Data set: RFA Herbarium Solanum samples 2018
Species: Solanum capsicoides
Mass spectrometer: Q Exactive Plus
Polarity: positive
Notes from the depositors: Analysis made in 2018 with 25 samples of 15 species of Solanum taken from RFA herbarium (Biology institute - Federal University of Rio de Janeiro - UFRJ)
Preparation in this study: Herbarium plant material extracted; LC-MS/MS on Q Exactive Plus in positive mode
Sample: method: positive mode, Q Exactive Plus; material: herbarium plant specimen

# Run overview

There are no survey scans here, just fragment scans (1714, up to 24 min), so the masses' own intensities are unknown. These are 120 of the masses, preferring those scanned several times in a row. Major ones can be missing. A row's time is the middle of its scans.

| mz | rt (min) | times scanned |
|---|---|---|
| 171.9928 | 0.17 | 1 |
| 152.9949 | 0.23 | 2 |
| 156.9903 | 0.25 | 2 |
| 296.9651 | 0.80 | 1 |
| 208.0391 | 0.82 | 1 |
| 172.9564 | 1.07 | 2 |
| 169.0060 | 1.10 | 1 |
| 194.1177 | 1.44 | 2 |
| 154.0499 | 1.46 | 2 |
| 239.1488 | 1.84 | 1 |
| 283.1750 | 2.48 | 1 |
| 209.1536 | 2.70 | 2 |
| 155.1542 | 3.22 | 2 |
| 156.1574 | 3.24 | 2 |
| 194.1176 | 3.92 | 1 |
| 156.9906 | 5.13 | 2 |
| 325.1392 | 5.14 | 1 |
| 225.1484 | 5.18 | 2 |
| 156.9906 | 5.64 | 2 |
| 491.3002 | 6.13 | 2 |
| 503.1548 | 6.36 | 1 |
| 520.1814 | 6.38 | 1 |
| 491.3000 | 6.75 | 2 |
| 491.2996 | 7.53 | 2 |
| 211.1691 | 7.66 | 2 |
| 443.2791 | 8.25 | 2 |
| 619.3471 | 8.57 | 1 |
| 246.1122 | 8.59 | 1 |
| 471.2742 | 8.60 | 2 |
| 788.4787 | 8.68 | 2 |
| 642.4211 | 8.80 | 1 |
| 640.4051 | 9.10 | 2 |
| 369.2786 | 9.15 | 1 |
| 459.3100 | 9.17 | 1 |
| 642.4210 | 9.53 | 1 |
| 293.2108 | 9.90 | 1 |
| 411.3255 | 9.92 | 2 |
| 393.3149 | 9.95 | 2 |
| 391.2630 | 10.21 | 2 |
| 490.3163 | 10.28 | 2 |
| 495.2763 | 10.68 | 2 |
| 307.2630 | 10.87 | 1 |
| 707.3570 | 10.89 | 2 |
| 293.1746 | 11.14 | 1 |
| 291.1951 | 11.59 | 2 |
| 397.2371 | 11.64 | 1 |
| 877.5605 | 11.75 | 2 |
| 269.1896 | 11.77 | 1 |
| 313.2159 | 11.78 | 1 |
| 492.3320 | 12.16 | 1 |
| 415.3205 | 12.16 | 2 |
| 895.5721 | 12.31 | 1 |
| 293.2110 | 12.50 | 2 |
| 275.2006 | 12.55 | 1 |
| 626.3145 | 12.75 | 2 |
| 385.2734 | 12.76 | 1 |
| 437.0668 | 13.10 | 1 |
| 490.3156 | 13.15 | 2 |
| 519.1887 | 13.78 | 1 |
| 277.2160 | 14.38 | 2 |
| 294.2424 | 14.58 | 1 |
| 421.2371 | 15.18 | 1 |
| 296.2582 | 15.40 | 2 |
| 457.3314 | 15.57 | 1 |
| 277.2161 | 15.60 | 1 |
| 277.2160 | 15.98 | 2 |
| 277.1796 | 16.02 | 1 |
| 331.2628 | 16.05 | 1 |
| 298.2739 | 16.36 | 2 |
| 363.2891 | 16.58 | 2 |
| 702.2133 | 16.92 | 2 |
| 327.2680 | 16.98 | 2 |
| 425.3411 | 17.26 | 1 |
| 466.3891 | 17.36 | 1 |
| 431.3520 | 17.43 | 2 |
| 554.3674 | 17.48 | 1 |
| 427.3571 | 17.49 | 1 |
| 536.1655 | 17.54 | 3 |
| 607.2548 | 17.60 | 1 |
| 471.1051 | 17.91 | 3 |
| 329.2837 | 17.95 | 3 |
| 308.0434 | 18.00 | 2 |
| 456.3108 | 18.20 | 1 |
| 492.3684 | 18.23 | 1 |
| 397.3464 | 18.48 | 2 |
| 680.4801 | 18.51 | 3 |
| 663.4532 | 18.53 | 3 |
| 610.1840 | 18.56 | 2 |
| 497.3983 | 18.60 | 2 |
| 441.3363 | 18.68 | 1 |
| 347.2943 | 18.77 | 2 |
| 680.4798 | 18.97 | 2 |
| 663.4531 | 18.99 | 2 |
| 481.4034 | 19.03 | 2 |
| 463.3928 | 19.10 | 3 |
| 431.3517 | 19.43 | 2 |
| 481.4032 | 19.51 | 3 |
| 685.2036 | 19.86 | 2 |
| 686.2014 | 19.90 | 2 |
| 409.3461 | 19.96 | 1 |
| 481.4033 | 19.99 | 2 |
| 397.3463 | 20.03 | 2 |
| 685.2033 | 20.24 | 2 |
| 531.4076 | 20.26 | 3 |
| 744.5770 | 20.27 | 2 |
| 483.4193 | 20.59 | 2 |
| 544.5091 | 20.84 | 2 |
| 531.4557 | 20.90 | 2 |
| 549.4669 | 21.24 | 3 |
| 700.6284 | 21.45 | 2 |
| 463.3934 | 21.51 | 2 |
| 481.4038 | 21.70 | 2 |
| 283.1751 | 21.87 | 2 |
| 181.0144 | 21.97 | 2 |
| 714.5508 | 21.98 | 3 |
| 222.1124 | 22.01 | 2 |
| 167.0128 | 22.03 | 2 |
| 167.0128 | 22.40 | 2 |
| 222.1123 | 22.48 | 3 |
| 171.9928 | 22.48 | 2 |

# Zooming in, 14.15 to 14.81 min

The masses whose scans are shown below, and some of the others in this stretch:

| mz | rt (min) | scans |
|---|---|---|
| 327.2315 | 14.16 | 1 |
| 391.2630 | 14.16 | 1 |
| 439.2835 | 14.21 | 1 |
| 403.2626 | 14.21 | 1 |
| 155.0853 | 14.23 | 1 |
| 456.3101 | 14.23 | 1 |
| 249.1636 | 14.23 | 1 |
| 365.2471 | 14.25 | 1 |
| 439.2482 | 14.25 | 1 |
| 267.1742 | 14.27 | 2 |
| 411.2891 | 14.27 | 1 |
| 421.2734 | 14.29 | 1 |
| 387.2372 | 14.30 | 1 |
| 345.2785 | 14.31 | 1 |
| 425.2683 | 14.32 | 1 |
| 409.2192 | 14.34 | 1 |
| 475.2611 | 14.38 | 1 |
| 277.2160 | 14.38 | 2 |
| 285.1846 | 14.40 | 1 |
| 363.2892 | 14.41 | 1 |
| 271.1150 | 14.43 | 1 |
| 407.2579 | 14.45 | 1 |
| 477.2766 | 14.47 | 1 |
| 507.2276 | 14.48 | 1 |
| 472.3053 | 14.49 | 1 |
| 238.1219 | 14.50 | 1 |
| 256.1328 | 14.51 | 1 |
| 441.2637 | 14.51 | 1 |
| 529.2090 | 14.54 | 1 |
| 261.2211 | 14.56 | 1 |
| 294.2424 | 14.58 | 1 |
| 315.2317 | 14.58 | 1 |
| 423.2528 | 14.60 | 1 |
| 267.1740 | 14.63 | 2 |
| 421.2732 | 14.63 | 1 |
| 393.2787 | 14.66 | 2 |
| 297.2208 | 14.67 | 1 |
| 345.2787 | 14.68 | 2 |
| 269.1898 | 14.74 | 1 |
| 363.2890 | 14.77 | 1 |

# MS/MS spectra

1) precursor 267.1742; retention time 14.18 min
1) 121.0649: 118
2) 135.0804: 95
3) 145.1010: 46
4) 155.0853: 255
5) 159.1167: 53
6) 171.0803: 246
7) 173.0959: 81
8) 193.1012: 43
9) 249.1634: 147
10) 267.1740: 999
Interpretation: The ion is C19H23O+. Estimated probability 1.00. Class: Steroids and steroid derivatives.
Peak assignments: 121.0649 C8H9O+ loss of C11H14 | 135.0804 C9H11O+ loss of C10H12 | 145.1010 C11H13+ loss of C8H10O | 155.0853 C12H11+ loss of C7H12O | 159.1167 C12H15+ loss of C7H8O | 171.0803 C12H11O+ loss of C7H12 | 173.0959 C12H13O+ loss of C7H10 | 193.1012 C15H13+ loss of C4H10O | 249.1634 C19H21+ loss of H2O | 267.1740 C19H23O+ (precursor)

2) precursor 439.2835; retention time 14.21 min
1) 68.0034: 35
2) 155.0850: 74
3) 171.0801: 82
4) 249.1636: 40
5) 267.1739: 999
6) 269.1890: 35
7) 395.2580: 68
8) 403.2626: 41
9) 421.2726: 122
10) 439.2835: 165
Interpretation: The ion is C28H39O4+. Estimated probability 1.00. Class: Steroids and steroid derivatives.
Peak assignments: 155.0850 C12H11+ | 171.0801 C12H11O+ | 267.1739 C19H23O+ loss of C9H16O3 | 395.2580 C26H35O3+ loss of C2H4O | 403.2626 C28H35O2+ loss of 2 H2O | 421.2726 C28H37O3+ loss of H2O | 439.2835 C28H39O4+ (precursor)

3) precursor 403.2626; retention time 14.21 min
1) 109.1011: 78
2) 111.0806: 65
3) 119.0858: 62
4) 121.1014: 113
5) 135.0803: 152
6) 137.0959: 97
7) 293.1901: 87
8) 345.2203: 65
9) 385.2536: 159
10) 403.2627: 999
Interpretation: Tentative composition C28H35O2+. Estimated probability 0.72.
Peak assignments: 109.1011 C8H13+ | 111.0806 C7H11O+ | 119.0858 C9H11+ | 135.0803 C9H11O+ | 137.0959 C9H13O+ | 293.1901 C21H25O+ loss of C7H10O | 345.2203 C25H29O+ loss of C3H6O | 385.2536 C28H33O+ loss of H2O | 403.2627 C28H35O2+ (precursor)

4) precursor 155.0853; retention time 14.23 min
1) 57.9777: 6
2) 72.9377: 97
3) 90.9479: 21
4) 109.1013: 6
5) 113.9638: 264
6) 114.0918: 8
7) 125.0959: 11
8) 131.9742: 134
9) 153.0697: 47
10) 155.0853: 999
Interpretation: Tentative composition C12H11+. May be an in-source fragment.

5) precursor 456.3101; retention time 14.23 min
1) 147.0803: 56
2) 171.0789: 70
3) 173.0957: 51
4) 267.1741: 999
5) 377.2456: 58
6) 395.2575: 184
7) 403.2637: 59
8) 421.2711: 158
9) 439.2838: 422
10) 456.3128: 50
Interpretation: The ion is C28H42NO4+. Estimated probability 1.00. Class: Steroids and steroid derivatives.
Peak assignments: 147.0803 C10H11O+ | 173.0957 C12H13O+ | 267.1741 C19H23O+ loss of C9H19NO3 | 395.2575 C26H35O3+ loss of C2H7NO | 403.2637 C28H35O2+ loss of 2 H2O + NH3 | 439.2838 C28H39O4+ loss of NH3 | 456.3128 C28H42NO4+ (precursor)

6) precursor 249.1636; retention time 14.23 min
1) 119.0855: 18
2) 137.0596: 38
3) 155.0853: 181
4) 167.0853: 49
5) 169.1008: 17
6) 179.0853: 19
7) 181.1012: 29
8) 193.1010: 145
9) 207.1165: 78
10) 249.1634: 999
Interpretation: The ion is C19H21+. Estimated probability 0.94.
Peak assignments: 119.0855 C9H11+ loss of C10H10 | 155.0853 C12H11+ loss of C7H10 | 167.0853 C13H11+ loss of C6H10 | 169.1008 C13H13+ loss of C6H8 | 179.0853 C14H11+ loss of C5H10 | 181.1012 C14H13+ loss of C5H8 | 193.1010 C15H13+ loss of C4H8 | 207.1165 C16H15+ loss of C3H6 | 249.1634 C19H21+ (precursor)

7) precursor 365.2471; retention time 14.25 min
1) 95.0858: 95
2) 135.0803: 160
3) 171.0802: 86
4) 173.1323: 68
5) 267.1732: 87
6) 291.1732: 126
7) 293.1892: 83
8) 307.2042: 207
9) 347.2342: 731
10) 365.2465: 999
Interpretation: The ion is C25H33O2+.

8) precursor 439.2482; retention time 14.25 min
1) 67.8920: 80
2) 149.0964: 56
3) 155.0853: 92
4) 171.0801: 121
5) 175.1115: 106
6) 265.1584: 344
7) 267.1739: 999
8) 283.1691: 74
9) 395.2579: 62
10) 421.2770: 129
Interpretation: Tentative composition C27H35O5+. Estimated probability 0.83. Class: Steroids and steroid derivatives.
Peak assignments: 149.0964 C10H13O+ | 155.0853 C12H11+ | 171.0801 C12H11O+ | 175.1115 C12H15O+ | 265.1584 C19H21O+ loss of C8H14O4 | 267.1739 C19H23O+ loss of C8H12O4 | 283.1691 C19H23O2+ loss of C8H12O3 | 395.2579 C26H35O3+ loss of CO2

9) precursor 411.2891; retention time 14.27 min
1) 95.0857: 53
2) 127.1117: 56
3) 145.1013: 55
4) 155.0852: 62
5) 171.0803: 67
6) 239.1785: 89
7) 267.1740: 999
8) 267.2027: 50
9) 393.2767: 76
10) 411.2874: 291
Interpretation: The ion is C27H39O3+. Estimated probability 1.00.
Peak assignments: 95.0857 C7H11+ | 127.1117 C8H15O+ | 145.1013 C11H13+ | 155.0852 C12H11+ | 171.0803 C12H11O+ | 239.1785 C18H23+ loss of C9H16O3 | 267.1740 C19H23O+ loss of C8H16O2 | 411.2874 C27H39O3+ (precursor)

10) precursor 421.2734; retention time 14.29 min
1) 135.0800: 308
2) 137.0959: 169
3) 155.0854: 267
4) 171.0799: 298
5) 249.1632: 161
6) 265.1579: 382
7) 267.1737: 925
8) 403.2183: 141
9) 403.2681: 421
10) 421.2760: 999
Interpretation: The ion is C28H37O3+. Estimated probability 1.00. Class: Steroids and steroid derivatives.
Peak assignments: 135.0800 C9H11O+ | 137.0959 C9H13O+ | 155.0854 C12H11+ | 171.0799 C12H11O+ | 249.1632 C19H21+ loss of C9H16O3 | 265.1579 C19H21O+ loss of C9H16O2 | 267.1737 C19H23O+ loss of C9H14O2 | 421.2760 C28H37O3+ (precursor)

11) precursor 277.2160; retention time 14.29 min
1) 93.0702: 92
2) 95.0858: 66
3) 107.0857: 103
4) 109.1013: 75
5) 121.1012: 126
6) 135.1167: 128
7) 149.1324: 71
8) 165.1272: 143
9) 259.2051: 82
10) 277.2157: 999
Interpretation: The ion is C18H29O2+. Estimated probability 1.00. Class: Fatty Acyls.
Peak assignments: 93.0702 C7H9+ loss of C11H20O2 | 95.0858 C7H11+ loss of C11H18O2 | 107.0857 C8H11+ loss of C10H18O2 | 109.1013 C8H13+ loss of C10H16O2 | 135.1167 C10H15+ loss of C8H14O2 | 149.1324 C11H17+ loss of C7H12O2 | 165.1272 C11H17O+ loss of C7H12O | 259.2051 C18H27O+ loss of H2O | 277.2157 C18H29O2+ (precursor)

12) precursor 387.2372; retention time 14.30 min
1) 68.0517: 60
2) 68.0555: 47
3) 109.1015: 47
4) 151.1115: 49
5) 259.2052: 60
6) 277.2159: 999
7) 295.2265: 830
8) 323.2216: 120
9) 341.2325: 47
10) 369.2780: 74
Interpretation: C20H35O7+; most likely C20H34O7 as [M+H]+. No structure assigned. Estimated probability 0.76.
Peak assignments: 109.1015 C8H13+ | 151.1115 C10H15O+ | 259.2052 C18H27O+ | 277.2159 C18H29O2+ loss of C2H6O5 | 295.2265 C18H31O3+ loss of C2H4O4 | 323.2216 C19H31O4+ loss of CH2O2 + H2O | 341.2325 C19H33O5+ loss of CH2O2

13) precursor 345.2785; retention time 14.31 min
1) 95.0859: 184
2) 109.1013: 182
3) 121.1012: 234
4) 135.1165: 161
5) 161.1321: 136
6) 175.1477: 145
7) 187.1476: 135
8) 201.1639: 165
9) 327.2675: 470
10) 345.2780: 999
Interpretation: The ion is C23H37O2+. Estimated probability 0.98.
Peak assignments: 95.0859 C7H11+ | 109.1013 C8H13+ | 135.1165 C10H15+ | 161.1321 C12H17+ loss of C11H20O2 | 175.1477 C13H19+ loss of C10H18O2 | 187.1476 C14H19+ loss of C9H18O2 | 201.1639 C15H21+ loss of C8H16O2 | 327.2675 C23H35O+ loss of H2O | 345.2780 C23H37O2+ (precursor)

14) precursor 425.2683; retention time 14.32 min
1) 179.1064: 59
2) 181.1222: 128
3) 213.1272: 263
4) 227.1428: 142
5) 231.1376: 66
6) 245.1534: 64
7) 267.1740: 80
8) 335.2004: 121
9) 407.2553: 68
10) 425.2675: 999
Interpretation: The ion is C27H37O4+. Estimated probability 0.97.
Peak assignments: 179.1064 C11H15O2+ | 181.1222 C11H17O2+ | 213.1272 C15H17O+ | 227.1428 C16H19O+ loss of C11H18O3 | 231.1376 C15H19O2+ loss of C12H18O2 | 245.1534 C16H21O2+ loss of C11H16O2 | 267.1740 C19H23O+ loss of C8H14O3 | 335.2004 C23H27O2+ loss of C4H10O2 | 425.2675 C27H37O4+ (precursor)

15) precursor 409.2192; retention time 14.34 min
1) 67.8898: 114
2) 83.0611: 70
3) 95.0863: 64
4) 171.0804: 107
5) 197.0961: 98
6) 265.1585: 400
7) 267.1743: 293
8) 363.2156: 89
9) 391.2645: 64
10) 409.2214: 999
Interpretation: Appears at about the same time as scan 12, and together they fit one molecule, C20H34O7, as [M+H]+ there and [M+Na]+ here. The ion is then C20H34NaO7+.
Peak assignments: 95.0863 C7H11+ | 171.0804 C12H11O+ | 197.0961 C14H13O+ | 265.1585 C19H21O+ | 267.1743 C19H23O+ | 409.2214 C20H34NaO7+ (precursor)

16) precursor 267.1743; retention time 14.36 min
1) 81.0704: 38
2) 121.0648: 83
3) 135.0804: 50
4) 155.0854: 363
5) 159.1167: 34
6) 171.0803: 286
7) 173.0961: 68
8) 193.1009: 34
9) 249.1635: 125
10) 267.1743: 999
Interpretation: The ion is C19H23O+. Estimated probability 1.00. Class: Steroids and steroid derivatives.
Peak assignments: 81.0704 C6H9+ loss of C13H14O | 121.0648 C8H9O+ loss of C11H14 | 135.0804 C9H11O+ loss of C10H12 | 155.0854 C12H11+ loss of C7H12O | 159.1167 C12H15+ loss of C7H8O | 171.0803 C12H11O+ loss of C7H12 | 173.0961 C12H13O+ loss of C7H10 | 193.1009 C15H13+ loss of C4H10O | 249.1635 C19H21+ loss of H2O | 267.1743 C19H23O+ (precursor)

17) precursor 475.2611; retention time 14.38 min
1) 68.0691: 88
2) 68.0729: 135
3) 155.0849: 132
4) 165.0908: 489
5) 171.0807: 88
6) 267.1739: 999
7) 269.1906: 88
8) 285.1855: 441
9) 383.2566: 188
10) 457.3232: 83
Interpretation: No confident match or formula.

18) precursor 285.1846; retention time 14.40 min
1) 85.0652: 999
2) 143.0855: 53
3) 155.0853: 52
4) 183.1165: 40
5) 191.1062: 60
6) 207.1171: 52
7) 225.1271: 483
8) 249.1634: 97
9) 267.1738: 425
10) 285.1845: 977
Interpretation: The ion is C19H25O2+. Estimated probability 1.00.
Peak assignments: 85.0652 C5H9O+ | 143.0855 C11H11+ loss of C8H14O2 | 155.0853 C12H11+ loss of C7H14O2 | 191.1062 C12H15O2+ loss of C7H10 | 207.1171 C16H15+ | 225.1271 C16H17O+ loss of C3H8O | 249.1634 C19H21+ loss of 2 H2O | 267.1738 C19H23O+ loss of H2O | 285.1845 C19H25O2+ (precursor)

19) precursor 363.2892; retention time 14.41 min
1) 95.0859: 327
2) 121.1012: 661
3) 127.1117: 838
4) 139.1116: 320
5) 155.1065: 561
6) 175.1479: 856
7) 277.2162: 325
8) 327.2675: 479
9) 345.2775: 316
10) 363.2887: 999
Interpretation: Tentative composition C23H39O3+. Estimated probability 0.86.
Peak assignments: 95.0859 C7H11+ | 127.1117 C8H15O+ | 139.1116 C9H15O+ | 155.1065 C9H15O2+ | 175.1479 C13H19+ loss of C10H20O3 | 277.2162 C18H29O2+ loss of C5H10O | 327.2675 C23H35O+ loss of 2 H2O | 363.2887 C23H39O3+ (precursor)

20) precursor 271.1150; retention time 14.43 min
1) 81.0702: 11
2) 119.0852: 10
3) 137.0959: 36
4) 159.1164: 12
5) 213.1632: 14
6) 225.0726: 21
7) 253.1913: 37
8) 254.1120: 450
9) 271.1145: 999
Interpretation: Tentative composition C11H20NaO6+. This spectrum alone may not be enough to confirm it. Estimated probability 0.77.
Peak assignments: 137.0959 C9H13O+ | 225.0726 C9H14NaO5+ loss of C2H6O | 271.1145 C11H20NaO6+ (precursor)

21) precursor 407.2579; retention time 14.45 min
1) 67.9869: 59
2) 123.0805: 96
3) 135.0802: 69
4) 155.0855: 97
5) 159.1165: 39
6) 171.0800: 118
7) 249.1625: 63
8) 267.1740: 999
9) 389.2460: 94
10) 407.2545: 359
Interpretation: The ion is C27H35O3+. Estimated probability 0.98. Class: Steroids and steroid derivatives.
Peak assignments: 123.0805 C8H11O+ | 135.0802 C9H11O+ | 155.0855 C12H11+ | 171.0800 C12H11O+ | 267.1740 C19H23O+ loss of C8H12O2 | 407.2545 C27H35O3+ (precursor)

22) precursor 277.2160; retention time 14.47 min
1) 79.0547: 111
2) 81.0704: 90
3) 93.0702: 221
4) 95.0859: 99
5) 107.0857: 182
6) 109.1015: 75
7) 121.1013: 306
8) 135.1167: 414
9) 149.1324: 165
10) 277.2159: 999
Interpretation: The ion is C18H29O2+. Estimated probability 1.00.
Peak assignments: 79.0547 C6H7+ loss of C12H22O2 | 81.0704 C6H9+ loss of C12H20O2 | 93.0702 C7H9+ loss of C11H20O2 | 95.0859 C7H11+ loss of C11H18O2 | 107.0857 C8H11+ loss of C10H18O2 | 109.1015 C8H13+ loss of C10H16O2 | 135.1167 C10H15+ loss of C8H14O2 | 149.1324 C11H17+ loss of C7H12O2 | 277.2159 C18H29O2+ (precursor)

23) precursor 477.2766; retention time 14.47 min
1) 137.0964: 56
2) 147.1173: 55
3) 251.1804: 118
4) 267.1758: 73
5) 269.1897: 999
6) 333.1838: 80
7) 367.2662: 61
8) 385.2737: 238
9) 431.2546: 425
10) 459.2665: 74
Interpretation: Low-mass fragments fit 147.1173 C11H15+, 137.0964 C9H13O+.

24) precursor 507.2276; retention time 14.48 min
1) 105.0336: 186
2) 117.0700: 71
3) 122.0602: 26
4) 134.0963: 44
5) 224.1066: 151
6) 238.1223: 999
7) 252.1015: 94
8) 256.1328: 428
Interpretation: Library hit: Asperphenamate; C32H30N2O4; [M+H]+; O=C(NC(COC(=O)C(Cc1ccccc1)NC(=O)c1ccccc1)Cc1ccccc1)c1ccccc1. Belongs to Organic acids and derivatives / Carboxylic acids and derivatives.
Peak assignments: 105.0336 C7H5O+ benzoyl | 117.0700 C9H9+ | 134.0963 C9H12N+ | 224.1066 C15H14NO+ from *C(Cc1ccccc1)NC(=O)c1ccccc1 | 238.1223 C16H16NO+ from *CC(Cc1ccccc1)NC(=O)c1ccccc1 | 252.1015 C16H14NO2+ | 256.1328 C16H18NO2+

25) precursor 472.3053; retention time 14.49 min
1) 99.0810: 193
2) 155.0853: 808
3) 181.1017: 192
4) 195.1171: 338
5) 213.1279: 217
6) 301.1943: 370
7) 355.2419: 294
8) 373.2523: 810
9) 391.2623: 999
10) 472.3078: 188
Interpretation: C28H42NO5+; most likely C28H38O5 as [M+NH4]+. No structure assigned. Estimated probability 0.94.
Possible structures for C28H38O5 [M+NH4]+ (probability): CC(=O)C(C)CC(OC=O)C(C)c1ccc2c(c1)CCC1C2CC2OC23CCCC(O)C13C (in silico) 7% | withanolide B, CC1=C(C)C(=O)OC(C(C)C2CCC3C4C5OC5C5(O)CC=CC(=O)C5(C)C4CCC23C)C1 6% | other 87%
Peak assignments: 99.0810 C6H11O+ | 155.0853 C12H11+ | 181.1017 C14H13+ | 195.1171 C15H15+ | 213.1279 C15H17O+ | 355.2419 C27H31+ | 373.2523 C27H33O+ | 391.2623 C27H35O2+ | 472.3078 C28H42NO5+ (precursor)

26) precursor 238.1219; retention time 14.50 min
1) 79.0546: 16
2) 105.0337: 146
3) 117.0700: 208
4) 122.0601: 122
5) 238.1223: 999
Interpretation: The ion is C16H16NO+. May be an in-source fragment. Estimated probability 0.93.
Peak assignments: 79.0546 C6H7+ loss of C10H9NO | 105.0337 C7H5O+ loss of C9H11N | 117.0700 C9H9+ loss of C7H7NO | 122.0601 C7H8NO+ loss of C9H8 | 238.1223 C16H16NO+ (precursor)

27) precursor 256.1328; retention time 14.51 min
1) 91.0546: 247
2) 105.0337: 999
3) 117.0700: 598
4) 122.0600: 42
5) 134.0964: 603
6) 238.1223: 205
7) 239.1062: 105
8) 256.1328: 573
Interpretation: The ion is C16H18NO2+. Estimated probability 1.00. Class: Benzene and substituted derivatives. May be an in-source fragment.
Peak assignments: 91.0546 C7H7+ loss of C9H11NO2 | 105.0337 C7H5O+ loss of C9H13NO | 117.0700 C9H9+ loss of C7H9NO2 | 122.0600 C7H8NO+ loss of C9H10O | 134.0964 C9H12N+ loss of C7H6O2 | 238.1223 C16H16NO+ loss of H2O | 239.1062 C16H15O2+ loss of NH3 | 256.1328 C16H18NO2+ (precursor)

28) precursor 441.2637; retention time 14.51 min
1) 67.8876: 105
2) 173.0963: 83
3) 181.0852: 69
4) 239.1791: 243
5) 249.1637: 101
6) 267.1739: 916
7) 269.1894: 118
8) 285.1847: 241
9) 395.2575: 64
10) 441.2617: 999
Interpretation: The ion is C27H37O5+. Estimated probability 0.99.
Peak assignments: 173.0963 C12H13O+ | 181.0852 C10H13O3+ | 239.1791 C18H23+ | 249.1637 C19H21+ loss of C8H16O5 | 267.1739 C19H23O+ loss of C8H14O4 | 269.1894 C19H25O+ loss of C8H12O4 | 285.1847 C19H25O2+ loss of C8H12O3 | 395.2575 C26H35O3+ loss of CH2O2 | 441.2617 C27H37O5+ (precursor)

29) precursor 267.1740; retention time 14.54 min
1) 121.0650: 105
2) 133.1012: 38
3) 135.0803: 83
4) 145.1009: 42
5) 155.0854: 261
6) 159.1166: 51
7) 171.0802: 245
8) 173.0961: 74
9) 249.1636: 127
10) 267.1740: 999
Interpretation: The ion is C19H23O+. Estimated probability 1.00. Class: Steroids and steroid derivatives.
Peak assignments: 121.0650 C8H9O+ loss of C11H14 | 133.1012 C10H13+ loss of C9H10O | 135.0803 C9H11O+ loss of C10H12 | 145.1009 C11H13+ loss of C8H10O | 155.0854 C12H11+ loss of C7H12O | 159.1166 C12H15+ loss of C7H8O | 171.0802 C12H11O+ loss of C7H12 | 173.0961 C12H13O+ loss of C7H10 | 249.1636 C19H21+ loss of H2O | 267.1740 C19H23O+ (precursor)

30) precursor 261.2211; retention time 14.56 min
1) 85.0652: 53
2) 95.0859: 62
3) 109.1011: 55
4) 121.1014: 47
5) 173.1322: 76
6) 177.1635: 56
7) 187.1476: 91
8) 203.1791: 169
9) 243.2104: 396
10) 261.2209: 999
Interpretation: The ion is C18H29O+. Estimated probability 1.00.
Peak assignments: 85.0652 C5H9O+ loss of C13H20 | 95.0859 C7H11+ loss of C11H18O | 109.1011 C8H13+ loss of C10H16O | 173.1322 C13H17+ loss of C5H12O | 177.1635 C13H21+ loss of C5H8O | 187.1476 C14H19+ loss of C4H10O | 203.1791 C15H23+ loss of C3H6O | 243.2104 C18H27+ loss of H2O | 261.2209 C18H29O+ (precursor)

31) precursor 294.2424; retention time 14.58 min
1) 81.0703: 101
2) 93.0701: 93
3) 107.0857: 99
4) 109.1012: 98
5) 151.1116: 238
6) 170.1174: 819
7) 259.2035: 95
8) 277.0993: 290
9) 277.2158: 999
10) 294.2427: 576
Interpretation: The ion is C18H32NO2+. Estimated probability 0.98. Class: Fatty Acyls.
Peak assignments: 81.0703 C6H9+ | 93.0701 C7H9+ | 107.0857 C8H11+ loss of C10H21NO2 | 109.1012 C8H13+ loss of C10H19NO2 | 151.1116 C10H15O+ loss of C8H17NO | 170.1174 C9H16NO2+ loss of C9H16 | 277.2158 C18H29O2+ loss of NH3 | 294.2427 C18H32NO2+ (precursor)

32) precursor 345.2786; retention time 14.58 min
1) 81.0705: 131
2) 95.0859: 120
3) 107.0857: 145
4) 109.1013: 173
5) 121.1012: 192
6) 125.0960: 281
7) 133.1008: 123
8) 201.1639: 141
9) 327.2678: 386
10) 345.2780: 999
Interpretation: The ion is C23H37O2+. Estimated probability 0.98.
Peak assignments: 81.0705 C6H9+ | 95.0859 C7H11+ | 107.0857 C8H11+ | 109.1013 C8H13+ | 125.0960 C8H13O+ | 133.1008 C10H13+ | 201.1639 C15H21+ loss of C8H16O2 | 327.2678 C23H35O+ loss of H2O | 345.2780 C23H37O2+ (precursor)

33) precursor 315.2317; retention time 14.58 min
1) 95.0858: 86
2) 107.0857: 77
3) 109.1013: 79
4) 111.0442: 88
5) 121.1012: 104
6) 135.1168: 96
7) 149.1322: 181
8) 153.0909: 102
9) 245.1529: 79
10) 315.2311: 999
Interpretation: The ion is C21H31O2+. Estimated probability 1.00.
Peak assignments: 95.0858 C7H11+ | 107.0857 C8H11+ | 109.1013 C8H13+ | 111.0442 C6H7O2+ | 135.1168 C10H15+ loss of C11H16O2 | 149.1322 C11H17+ loss of C10H14O2 | 153.0909 C9H13O2+ loss of C12H18 | 245.1529 C16H21O2+ loss of C5H10 | 315.2311 C21H31O2+ (precursor)

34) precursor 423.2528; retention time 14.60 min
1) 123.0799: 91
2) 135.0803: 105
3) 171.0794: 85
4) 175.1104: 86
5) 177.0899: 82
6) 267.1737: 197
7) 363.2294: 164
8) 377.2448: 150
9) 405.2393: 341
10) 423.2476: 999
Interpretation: Low-mass fragments fit 135.0803 C9H11O+, 123.0799 C8H11O+.

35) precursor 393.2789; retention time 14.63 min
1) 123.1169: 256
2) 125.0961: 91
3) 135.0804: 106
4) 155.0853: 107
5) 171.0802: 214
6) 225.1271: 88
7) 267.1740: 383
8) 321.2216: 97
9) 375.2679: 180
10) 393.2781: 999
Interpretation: The ion is C27H37O2+. Estimated probability 0.98.
Peak assignments: 123.1169 C9H15+ | 125.0961 C8H13O+ | 135.0804 C9H11O+ | 155.0853 C12H11+ | 171.0802 C12H11O+ | 225.1271 C16H17O+ loss of C11H20O | 267.1740 C19H23O+ loss of C8H14O | 321.2216 C23H29O+ loss of C4H8O | 375.2679 C27H35O+ loss of H2O | 393.2781 C27H37O2+ (precursor)

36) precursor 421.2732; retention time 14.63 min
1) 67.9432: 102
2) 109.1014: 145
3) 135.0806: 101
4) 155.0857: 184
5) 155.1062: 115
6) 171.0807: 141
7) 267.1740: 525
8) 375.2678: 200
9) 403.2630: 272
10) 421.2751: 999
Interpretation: The ion is C28H37O3+. Estimated probability 1.00. Class: Steroids and steroid derivatives.
Peak assignments: 109.1014 C8H13+ | 135.0806 C9H11O+ | 155.0857 C12H11+ | 155.1062 C9H15O2+ | 171.0807 C12H11O+ | 267.1740 C19H23O+ loss of C9H14O2 | 375.2678 C27H35O+ loss of CH2O2 | 403.2630 C28H35O2+ loss of H2O | 421.2751 C28H37O3+ (precursor)

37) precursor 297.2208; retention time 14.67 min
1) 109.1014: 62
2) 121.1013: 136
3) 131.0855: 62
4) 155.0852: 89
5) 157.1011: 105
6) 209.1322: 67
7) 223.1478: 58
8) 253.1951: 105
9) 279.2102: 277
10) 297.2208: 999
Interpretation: The ion is C21H29O+. Estimated probability 1.00.
Peak assignments: 109.1014 C8H13+ loss of C13H16O | 131.0855 C10H11+ loss of C11H18O | 155.0852 C12H11+ loss of C9H18O | 157.1011 C12H13+ loss of C9H16O | 209.1322 C16H17+ loss of C5H12O | 223.1478 C17H19+ loss of C4H10O | 253.1951 C19H25+ loss of C2H4O | 279.2102 C21H27+ loss of H2O | 297.2208 C21H29O+ (precursor)

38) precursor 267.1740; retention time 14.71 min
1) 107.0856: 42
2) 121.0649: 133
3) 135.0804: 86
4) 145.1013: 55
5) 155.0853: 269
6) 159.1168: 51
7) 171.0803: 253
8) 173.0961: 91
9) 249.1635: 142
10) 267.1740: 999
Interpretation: The ion is C19H23O+. Estimated probability 1.00. Class: Steroids and steroid derivatives.
Peak assignments: 107.0856 C8H11+ loss of C11H12O | 121.0649 C8H9O+ loss of C11H14 | 135.0804 C9H11O+ loss of C10H12 | 145.1013 C11H13+ loss of C8H10O | 155.0853 C12H11+ loss of C7H12O | 159.1168 C12H15+ loss of C7H8O | 171.0803 C12H11O+ loss of C7H12 | 173.0961 C12H13O+ loss of C7H10 | 249.1635 C19H21+ loss of H2O | 267.1740 C19H23O+ (precursor)

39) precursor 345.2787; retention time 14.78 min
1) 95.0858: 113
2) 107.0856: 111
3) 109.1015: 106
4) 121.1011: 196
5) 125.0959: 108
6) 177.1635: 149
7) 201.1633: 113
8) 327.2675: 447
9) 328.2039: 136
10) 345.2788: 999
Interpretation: The ion is C23H37O2+. Estimated probability 0.98.
Peak assignments: 95.0858 C7H11+ | 107.0856 C8H11+ | 109.1015 C8H13+ | 125.0959 C8H13O+ | 177.1635 C13H21+ loss of C10H16O2 | 201.1633 C15H21+ loss of C8H16O2 | 327.2675 C23H35O+ loss of H2O | 345.2788 C23H37O2+ (precursor)

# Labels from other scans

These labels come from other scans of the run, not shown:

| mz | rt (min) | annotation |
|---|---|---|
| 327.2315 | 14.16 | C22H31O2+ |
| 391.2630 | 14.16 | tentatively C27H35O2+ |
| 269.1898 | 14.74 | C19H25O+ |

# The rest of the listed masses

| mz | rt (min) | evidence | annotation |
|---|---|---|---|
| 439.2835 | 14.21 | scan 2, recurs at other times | C28H39O4+ (perhaps background, or a peak's tail) |
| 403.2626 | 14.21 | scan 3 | tentatively C28H35O2+ |
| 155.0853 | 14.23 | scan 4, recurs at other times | tentatively C12H11+ (perhaps background, or a peak's tail) |
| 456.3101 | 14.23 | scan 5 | C28H42NO4+ |
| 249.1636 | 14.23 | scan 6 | C19H21+ |
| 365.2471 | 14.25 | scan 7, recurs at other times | probably C25H33O2+ (perhaps background, or a peak's tail) |
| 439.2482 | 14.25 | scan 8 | tentatively C27H35O5+ |
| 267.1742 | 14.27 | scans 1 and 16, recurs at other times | C19H23O+ (perhaps background, or a peak's tail) |
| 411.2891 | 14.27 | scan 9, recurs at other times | C27H39O3+ (perhaps background, or a peak's tail) |
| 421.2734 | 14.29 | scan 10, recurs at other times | C28H37O3+ (perhaps background, or a peak's tail) |
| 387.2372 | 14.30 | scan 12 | probably C20H34O7 [M+H]+ |
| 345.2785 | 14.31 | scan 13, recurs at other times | C23H37O2+ (perhaps background, or a peak's tail) |
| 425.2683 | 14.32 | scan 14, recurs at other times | C27H37O4+ (perhaps background, or a peak's tail) |
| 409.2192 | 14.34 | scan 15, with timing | probably [M+Na]+ of the molecule that gives 387.2372 (C20H34O7) |
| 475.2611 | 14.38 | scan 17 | unassigned |
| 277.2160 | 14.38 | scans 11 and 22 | C18H29O2+ |
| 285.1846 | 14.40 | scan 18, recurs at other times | C19H25O2+ (perhaps background, or a peak's tail) |
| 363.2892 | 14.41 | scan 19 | tentatively C23H39O3+ |
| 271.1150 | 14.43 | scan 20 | tentatively C11H20NaO6+ |
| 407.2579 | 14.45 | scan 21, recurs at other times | C27H35O3+ (perhaps background, or a peak's tail) |
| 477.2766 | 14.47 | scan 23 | unassigned |
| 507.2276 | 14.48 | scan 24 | putatively Asperphenamate, C32H30N2O4 [M+H]+ |
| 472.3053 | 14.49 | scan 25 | probably C28H38O5 [M+NH4]+ |
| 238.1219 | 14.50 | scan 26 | C16H16NO+ |
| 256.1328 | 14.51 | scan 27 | C16H18NO2+ |
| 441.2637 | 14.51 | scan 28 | C27H37O5+ |
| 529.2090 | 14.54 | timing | probably [M+Na]+ of the molecule that gives 507.2276 (putatively Asperphenamate) |
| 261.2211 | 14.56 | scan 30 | C18H29O+ |
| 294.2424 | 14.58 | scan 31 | C18H32NO2+ |
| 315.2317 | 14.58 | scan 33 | C21H31O2+ |
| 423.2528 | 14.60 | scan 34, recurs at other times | unassigned (perhaps background, or a peak's tail) |
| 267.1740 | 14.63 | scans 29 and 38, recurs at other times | C19H23O+ (perhaps background, or a peak's tail) |
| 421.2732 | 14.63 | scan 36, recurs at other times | C28H37O3+ (perhaps background, or a peak's tail) |
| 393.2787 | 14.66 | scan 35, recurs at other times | C27H37O2+ (perhaps background, or a peak's tail) |
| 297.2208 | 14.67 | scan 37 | C21H29O+ |
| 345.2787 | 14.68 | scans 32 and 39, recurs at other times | C23H37O2+ (perhaps background, or a peak's tail) |
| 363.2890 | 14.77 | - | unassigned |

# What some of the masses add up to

- At 14.30 min, 2 masses probably come from one molecule, C20H34O7: 387.2372 [M+H]+ and 409.2192 [M+Na]+.
- At 14.48 min, 2 masses probably come from one molecule, putatively Asperphenamate (C32H30N2O4): 507.2276 [M+H]+ and 529.2090 [M+Na]+.